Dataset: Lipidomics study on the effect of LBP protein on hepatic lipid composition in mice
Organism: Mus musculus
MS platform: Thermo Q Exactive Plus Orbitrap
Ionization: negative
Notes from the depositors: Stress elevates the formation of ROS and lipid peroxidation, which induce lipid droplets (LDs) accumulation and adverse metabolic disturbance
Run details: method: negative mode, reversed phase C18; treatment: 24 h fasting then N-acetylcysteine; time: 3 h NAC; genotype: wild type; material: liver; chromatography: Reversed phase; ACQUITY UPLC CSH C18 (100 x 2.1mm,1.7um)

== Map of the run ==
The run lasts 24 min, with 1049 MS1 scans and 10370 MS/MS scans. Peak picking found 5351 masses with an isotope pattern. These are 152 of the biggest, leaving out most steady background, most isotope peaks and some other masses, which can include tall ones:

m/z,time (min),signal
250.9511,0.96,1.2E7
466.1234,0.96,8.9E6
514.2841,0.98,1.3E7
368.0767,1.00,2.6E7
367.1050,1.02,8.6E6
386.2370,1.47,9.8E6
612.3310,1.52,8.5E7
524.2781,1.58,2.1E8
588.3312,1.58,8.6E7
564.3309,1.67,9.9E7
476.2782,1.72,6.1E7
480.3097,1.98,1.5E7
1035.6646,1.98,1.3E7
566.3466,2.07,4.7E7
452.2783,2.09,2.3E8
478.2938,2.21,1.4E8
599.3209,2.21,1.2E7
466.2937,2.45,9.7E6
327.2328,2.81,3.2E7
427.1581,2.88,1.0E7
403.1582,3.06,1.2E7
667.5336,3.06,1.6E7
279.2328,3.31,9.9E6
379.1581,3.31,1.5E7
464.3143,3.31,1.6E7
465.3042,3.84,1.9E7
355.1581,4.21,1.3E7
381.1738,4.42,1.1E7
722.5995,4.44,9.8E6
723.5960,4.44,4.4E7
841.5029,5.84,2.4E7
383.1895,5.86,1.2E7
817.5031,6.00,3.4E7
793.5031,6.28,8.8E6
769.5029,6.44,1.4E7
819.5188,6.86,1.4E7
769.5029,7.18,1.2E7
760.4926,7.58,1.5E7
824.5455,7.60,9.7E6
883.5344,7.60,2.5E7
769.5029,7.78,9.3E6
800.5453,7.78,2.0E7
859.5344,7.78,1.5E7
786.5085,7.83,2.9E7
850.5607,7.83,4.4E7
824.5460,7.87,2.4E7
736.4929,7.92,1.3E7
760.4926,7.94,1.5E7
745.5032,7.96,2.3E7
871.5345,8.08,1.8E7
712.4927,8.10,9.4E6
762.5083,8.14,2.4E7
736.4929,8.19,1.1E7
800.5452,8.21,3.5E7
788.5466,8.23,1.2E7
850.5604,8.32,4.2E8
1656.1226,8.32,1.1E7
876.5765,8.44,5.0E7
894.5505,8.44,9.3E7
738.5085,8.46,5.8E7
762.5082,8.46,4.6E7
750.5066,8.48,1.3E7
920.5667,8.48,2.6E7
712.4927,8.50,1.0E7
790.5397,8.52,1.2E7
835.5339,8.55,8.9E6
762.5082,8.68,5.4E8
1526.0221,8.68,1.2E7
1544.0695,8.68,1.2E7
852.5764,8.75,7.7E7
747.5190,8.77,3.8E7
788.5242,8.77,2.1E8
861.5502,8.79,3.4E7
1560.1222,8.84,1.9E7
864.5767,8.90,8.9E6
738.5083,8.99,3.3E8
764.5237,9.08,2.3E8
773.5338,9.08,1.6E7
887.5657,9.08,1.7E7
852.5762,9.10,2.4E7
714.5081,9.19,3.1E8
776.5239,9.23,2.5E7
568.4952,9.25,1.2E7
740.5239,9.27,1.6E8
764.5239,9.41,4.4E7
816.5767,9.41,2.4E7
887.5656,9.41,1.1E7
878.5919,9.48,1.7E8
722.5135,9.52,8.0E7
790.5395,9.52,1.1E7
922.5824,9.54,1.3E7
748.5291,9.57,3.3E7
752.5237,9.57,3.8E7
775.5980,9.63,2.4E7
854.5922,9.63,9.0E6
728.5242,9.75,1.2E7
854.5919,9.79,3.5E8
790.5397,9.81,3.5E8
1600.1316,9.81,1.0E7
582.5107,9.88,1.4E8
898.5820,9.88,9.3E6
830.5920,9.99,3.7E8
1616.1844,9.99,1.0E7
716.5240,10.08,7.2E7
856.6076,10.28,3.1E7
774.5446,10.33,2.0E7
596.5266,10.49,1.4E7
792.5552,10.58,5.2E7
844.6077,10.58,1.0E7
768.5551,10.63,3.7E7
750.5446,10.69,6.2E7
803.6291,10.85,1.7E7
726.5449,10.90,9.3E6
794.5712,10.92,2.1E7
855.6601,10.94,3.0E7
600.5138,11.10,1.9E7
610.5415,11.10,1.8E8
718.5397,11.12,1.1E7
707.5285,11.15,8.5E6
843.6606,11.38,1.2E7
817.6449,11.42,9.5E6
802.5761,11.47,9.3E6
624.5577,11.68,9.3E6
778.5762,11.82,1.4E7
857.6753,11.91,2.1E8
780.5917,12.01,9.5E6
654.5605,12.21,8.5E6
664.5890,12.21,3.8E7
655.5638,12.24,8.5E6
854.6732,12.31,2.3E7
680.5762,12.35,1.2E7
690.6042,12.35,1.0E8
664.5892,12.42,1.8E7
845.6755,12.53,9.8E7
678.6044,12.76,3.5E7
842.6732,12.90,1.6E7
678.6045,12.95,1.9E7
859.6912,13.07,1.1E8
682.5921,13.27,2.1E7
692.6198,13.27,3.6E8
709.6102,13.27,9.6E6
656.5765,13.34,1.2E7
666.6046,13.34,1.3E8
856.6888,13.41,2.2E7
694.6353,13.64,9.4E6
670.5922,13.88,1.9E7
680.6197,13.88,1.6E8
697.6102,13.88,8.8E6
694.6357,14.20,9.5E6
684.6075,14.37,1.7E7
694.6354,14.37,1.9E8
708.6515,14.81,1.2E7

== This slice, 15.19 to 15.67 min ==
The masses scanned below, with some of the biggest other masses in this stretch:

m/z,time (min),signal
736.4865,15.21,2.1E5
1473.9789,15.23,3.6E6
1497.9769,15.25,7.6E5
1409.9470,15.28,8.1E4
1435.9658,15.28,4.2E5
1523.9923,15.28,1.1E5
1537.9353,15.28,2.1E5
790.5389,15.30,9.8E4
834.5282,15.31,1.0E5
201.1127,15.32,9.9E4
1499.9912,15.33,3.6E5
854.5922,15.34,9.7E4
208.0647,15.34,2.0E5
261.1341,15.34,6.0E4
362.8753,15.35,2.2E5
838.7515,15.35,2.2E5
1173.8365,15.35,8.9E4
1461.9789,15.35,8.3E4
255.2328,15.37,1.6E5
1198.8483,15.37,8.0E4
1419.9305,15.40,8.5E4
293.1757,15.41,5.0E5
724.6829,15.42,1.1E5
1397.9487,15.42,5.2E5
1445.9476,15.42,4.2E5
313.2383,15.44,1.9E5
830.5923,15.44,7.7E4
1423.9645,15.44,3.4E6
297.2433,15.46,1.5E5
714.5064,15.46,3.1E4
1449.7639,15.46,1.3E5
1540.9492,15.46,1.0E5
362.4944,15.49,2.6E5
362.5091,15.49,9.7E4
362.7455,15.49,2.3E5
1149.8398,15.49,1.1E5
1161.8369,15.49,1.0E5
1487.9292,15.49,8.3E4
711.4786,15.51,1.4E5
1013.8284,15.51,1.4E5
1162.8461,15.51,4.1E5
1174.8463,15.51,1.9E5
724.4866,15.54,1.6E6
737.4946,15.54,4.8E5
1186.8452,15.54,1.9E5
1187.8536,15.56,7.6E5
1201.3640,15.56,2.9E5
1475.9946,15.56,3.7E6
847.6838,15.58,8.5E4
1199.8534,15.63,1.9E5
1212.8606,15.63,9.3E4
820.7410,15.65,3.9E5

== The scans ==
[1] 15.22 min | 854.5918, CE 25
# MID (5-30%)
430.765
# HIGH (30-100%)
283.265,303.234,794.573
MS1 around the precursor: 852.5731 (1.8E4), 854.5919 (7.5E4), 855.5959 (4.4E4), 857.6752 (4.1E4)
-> Ion C47H85NO10P-, likely [M+HCOO]- of C46H84NO8P; structure open. Confidence 0.72. Likely class: Glycerophospholipids.
Peaks:
  283.265: C18H35O2-

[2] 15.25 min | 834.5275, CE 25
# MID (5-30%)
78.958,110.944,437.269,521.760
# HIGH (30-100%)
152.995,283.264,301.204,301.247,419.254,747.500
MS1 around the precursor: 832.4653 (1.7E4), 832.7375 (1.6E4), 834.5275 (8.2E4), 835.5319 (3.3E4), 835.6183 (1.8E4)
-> Composition C46H77NO10P-; not identified further. A better scan would help confirm this.

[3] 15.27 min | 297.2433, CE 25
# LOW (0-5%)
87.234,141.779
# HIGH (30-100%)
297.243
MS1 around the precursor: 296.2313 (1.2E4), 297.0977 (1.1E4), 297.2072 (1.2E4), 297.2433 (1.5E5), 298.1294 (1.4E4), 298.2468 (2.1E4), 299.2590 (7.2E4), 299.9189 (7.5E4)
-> Ion formula probably C18H33O3-. A better scan would help confirm this.

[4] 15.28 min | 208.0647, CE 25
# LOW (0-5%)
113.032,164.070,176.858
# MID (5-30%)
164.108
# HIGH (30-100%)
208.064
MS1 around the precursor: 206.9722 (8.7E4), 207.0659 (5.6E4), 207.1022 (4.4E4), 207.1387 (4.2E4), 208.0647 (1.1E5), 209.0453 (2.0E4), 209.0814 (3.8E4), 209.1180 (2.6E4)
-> Ion formula probably C7H14NO4S-. A better scan would help confirm this.

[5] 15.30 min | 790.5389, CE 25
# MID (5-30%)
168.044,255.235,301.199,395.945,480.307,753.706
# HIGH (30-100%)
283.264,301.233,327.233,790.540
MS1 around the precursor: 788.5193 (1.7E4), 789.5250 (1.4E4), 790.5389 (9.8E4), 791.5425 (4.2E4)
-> Ion C45H77NO8P-, likely [M-H]- of C45H78NO8P; structure open. Confidence 0.93. Likely class: Glycerophospholipids. A better scan would help confirm this.
Peaks:
  168.044: C4H11NO4P-
  283.264: C18H35O2-
  327.233: C22H31O2-
  790.540: C45H77NO8P- (precursor)

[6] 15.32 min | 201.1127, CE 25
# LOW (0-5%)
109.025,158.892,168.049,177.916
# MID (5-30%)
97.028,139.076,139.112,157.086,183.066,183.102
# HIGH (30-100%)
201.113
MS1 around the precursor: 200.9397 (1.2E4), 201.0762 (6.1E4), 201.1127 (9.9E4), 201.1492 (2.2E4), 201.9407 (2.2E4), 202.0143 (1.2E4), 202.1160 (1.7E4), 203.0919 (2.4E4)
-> Composition C10H17O4-; not identified further. Confidence 0.92.
Peaks:
  139.076: C8H11O2- (C2H6O2 lost)
  139.112: C9H15O- (CH2O3 lost)
  157.086: C8H13O3- (C2H4O lost)
  183.102: C10H15O3- (H2O lost)
  201.113: C10H17O4- (precursor)

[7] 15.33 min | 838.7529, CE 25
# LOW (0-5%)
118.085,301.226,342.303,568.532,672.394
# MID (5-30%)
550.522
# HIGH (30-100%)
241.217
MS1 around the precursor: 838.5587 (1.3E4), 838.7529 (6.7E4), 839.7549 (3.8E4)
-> Ion C51H100NO7-, likely [M+HCOO]- of C50H99NO5; structure open. Confidence 0.98.
Ranked candidates for C50H99NO5 [M+HCOO]-:
  CCCCCCCCCCCCCCCC(O)C(CO)NC(=O)CC(CCCCCCCCCCCCCC)OC(=O)CCCCCCCCCCCCCC, p=19%
  CCCCCCCCCCCCCCCC(CC(=O)NC(CO)C(O)CCCCCCCCCCCCCC)OC(=O)CCCCCCCCCCCCCC, p=6%
  CCCCCCCCCCCCCCCCC(O)C(CO)NC(=O)CC(CCCCCCCCCCCCC)OC(=O)CCCCCCCCCCCCCC, p=6%
  none of these, p=69%
Peaks:
  241.217: C15H29O2-

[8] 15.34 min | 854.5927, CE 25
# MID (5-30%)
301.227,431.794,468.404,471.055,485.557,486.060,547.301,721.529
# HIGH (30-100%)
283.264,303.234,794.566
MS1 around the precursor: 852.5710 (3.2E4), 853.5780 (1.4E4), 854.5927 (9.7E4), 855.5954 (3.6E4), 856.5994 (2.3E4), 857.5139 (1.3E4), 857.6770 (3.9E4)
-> PC 18:0_20:4, C46H84NO8P, [M+HCOO]-; phosphatidylcholine by its class-specific fragments. Chain lengths come from the fragments; sn-positions and double-bond positions are open.
Peaks:
  283.264: C18H35O2-
  303.234: C20H31O2-

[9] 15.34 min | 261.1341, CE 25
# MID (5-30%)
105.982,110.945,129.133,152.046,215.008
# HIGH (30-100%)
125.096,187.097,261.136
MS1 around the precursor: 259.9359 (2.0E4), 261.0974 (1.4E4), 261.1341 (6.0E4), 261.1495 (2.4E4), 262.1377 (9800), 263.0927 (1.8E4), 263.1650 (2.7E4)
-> Ion formula probably C12H21O6-. Confidence 0.74.
Peaks:
  125.096: C8H13O-
  187.097: C9H15O4- (C3H6O2 lost)
  261.136: C12H21O6- (precursor)

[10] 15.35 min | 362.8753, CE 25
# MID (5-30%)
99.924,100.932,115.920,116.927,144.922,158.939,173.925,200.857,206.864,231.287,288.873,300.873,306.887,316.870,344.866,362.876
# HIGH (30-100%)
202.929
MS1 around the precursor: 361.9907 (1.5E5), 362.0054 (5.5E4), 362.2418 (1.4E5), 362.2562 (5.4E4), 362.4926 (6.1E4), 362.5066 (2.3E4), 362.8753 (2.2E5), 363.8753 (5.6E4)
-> Reads as inorganic or metal-containing ion. Confidence 0.80.

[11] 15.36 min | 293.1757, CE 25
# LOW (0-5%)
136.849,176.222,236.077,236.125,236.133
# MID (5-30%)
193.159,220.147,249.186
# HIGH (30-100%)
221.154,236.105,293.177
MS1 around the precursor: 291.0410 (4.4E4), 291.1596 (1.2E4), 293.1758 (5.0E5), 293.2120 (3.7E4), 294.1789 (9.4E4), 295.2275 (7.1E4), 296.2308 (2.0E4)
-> Composition C17H25O4-; not identified further. Confidence 1.00.
Peaks:
  193.159: C13H21O-
  220.147: C14H20O2-•
  221.154: C14H21O2- (C3H4O2 lost)
  236.105: C13H16O4-•
  249.186: C16H25O2- (CO2 lost)
  293.177: C17H25O4- (precursor)

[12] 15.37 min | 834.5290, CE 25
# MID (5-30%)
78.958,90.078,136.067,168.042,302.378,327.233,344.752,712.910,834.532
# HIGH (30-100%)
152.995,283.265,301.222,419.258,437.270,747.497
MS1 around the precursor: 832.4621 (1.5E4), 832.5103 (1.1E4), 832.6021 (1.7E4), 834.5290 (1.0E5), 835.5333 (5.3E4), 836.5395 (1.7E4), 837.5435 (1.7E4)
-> phosphatidylserine; PS 18:0_22:6; C46H78NO10P; [M-H]-.
Peaks:
  78.958: O3P-
  152.995: C3H6O5P-
  168.042: C8H8O4-•
  327.233: C22H31O2-
  419.258: C28H35O3-
  437.270: C28H37O4-
  747.497: C43H72O8P- (C3H5NO2 lost)
  834.532: C46H77NO10P- (precursor)

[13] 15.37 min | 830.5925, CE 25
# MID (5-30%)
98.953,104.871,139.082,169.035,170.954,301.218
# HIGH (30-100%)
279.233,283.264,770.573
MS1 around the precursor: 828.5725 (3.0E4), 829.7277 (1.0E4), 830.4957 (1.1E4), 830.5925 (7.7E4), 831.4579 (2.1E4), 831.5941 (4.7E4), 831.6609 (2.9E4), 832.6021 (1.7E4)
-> Lipid: PC 18:0_18:2 (C44H84NO8P, [M+HCOO]-).
Peaks:
  169.035: C4H9O7-
  279.233: C18H31O2-
  283.264: C18H35O2-
  301.218: C20H29O2-

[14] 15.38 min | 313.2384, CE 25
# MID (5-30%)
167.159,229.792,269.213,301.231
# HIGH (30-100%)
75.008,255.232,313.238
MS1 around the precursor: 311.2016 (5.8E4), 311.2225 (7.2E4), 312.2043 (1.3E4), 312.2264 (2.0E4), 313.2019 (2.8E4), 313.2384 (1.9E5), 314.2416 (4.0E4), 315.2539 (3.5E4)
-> Ion C18H33O4-, likely [M-H]- of C18H34O4; structure open.

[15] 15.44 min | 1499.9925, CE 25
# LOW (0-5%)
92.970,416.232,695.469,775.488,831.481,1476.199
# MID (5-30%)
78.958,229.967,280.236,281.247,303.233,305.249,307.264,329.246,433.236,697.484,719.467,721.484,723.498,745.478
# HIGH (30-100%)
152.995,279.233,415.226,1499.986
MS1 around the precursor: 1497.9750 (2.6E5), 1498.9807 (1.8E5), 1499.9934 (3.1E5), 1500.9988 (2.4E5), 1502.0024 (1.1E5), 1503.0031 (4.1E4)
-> Ion formula probably C85H145O17P2-. A better scan would help confirm this. Confidence 0.70.
Peaks:
  152.995: C3H6O5P-
  279.233: C18H31O2-
  303.233: C20H31O2-
  305.249: C20H33O2-
  307.264: C20H35O2-
  415.226: C21H36O6P-
  433.236: C21H38O7P-
  1499.986: C85H145O17P2- (precursor)

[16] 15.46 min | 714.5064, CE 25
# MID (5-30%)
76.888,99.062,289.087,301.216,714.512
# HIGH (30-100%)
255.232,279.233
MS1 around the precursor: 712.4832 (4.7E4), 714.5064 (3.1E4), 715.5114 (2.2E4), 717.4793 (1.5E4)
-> Ion C39H73NO8P-, likely [M-H]- of C39H74NO8P; structure open. Confidence 0.96. Likely class: Glycerophospholipids.
Peaks:
  255.232: C16H31O2-
  279.233: C18H31O2-
  301.216: C20H29O2-
  714.512: C39H73NO8P- (precursor)

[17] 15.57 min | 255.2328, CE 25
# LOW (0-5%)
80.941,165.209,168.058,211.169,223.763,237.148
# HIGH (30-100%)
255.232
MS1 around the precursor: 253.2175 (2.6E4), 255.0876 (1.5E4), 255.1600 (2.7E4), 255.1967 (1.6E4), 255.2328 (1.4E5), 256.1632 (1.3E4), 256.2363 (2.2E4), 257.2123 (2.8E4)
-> Ion formula probably C16H31O2-. Possibly formed in the source.

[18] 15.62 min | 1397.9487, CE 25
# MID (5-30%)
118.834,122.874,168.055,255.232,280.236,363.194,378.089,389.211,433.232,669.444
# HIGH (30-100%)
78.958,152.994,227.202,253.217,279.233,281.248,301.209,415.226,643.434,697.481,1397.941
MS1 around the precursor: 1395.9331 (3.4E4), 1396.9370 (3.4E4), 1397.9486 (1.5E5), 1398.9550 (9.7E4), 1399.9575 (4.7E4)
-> A weak lead: CL 68:5, C77H140O17P2, [M-H]-. Confidence 0.52.
Peaks:
  227.202: C14H27O2-
  253.217: C16H29O2-
  279.233: C18H31O2-
  281.248: C18H33O2-
  363.194: C17H32O6P-
  378.089: C25H14O4-•
  389.211: C26H29O3-
  415.226: C21H36O6P-
  1397.941: C77H139O17P2- (precursor)

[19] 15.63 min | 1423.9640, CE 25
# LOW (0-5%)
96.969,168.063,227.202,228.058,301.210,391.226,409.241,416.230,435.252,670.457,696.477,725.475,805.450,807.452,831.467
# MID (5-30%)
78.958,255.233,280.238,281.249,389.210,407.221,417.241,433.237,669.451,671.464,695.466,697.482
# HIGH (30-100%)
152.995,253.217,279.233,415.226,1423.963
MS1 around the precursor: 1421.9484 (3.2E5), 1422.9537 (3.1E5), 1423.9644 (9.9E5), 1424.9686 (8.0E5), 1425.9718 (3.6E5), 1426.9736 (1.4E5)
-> Ion formula probably C79H141O17P2-. Confidence 0.72.
Peaks:
  152.995: C3H6O5P-
  253.217: C16H29O2-
  255.233: C16H31O2-
  279.233: C18H31O2-
  281.249: C18H33O2-
  389.210: C19H34O6P-
  415.226: C21H36O6P-
  417.241: C21H38O6P-
  1423.963: C79H141O17P2- (precursor)

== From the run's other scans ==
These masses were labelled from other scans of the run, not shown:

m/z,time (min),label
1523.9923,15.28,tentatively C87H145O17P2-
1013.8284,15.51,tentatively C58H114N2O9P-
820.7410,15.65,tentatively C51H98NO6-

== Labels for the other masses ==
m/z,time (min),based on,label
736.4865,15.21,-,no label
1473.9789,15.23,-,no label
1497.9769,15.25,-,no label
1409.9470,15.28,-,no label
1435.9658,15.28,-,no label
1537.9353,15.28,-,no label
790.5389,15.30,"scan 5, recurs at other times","probably C45H78NO8P [M-H]- (perhaps background, or a peak's tail)"
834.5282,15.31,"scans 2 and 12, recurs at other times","PS 18:0_22:6, C46H78NO10P [M-H]- (perhaps background, or a peak's tail)"
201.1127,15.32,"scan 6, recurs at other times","C10H17O4- (perhaps background, or a peak's tail)"
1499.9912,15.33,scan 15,tentatively C85H145O17P2-
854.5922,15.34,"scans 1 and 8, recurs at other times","PC 18:0_20:4, C46H84NO8P [M+HCOO]- (perhaps background, or a peak's tail)"
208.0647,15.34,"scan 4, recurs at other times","tentatively C7H14NO4S- (perhaps background, or a peak's tail)"
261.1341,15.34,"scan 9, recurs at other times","tentatively C12H21O6- (perhaps background, or a peak's tail)"
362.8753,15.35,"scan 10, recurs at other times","probably an inorganic or metal-containing ion (perhaps background, or a peak's tail)"
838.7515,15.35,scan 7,probably C50H99NO5 [M+HCOO]-
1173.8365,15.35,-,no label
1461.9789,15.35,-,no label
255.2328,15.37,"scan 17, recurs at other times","tentatively C16H31O2- (perhaps background, or a peak's tail)"
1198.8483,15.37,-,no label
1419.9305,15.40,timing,probably [M+Na-2H]- of the molecule that gives 1397.9487 (tentatively CL 68:5)
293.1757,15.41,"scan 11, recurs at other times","C17H25O4- (perhaps background, or a peak's tail)"
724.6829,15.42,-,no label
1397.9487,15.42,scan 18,"tentatively CL 68:5, C77H140O17P2 [M-H]-"
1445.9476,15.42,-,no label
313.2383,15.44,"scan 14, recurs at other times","probably C18H34O4 [M-H]- (perhaps background, or a peak's tail)"
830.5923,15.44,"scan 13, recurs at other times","PC 18:0_18:2, C44H84NO8P [M+HCOO]- (perhaps background, or a peak's tail)"
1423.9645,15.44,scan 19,tentatively C79H141O17P2-
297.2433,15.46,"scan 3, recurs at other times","tentatively C18H33O3- (perhaps background, or a peak's tail)"
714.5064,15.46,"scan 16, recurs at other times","probably C39H74NO8P [M-H]- (perhaps background, or a peak's tail)"
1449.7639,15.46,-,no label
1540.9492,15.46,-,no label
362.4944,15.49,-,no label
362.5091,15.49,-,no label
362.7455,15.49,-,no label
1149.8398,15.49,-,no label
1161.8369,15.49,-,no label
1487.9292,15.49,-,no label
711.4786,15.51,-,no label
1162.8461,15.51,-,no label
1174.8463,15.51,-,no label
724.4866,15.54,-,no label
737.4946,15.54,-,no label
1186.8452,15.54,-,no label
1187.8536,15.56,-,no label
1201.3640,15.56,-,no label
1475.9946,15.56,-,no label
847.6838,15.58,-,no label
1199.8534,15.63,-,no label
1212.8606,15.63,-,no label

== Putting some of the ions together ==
- At 15.42 min, 2 masses probably come from one molecule, tentatively CL 68:5 (C77H140O17P2): 1397.9487 [M-H]- and 1419.9305 [M+Na-2H]-.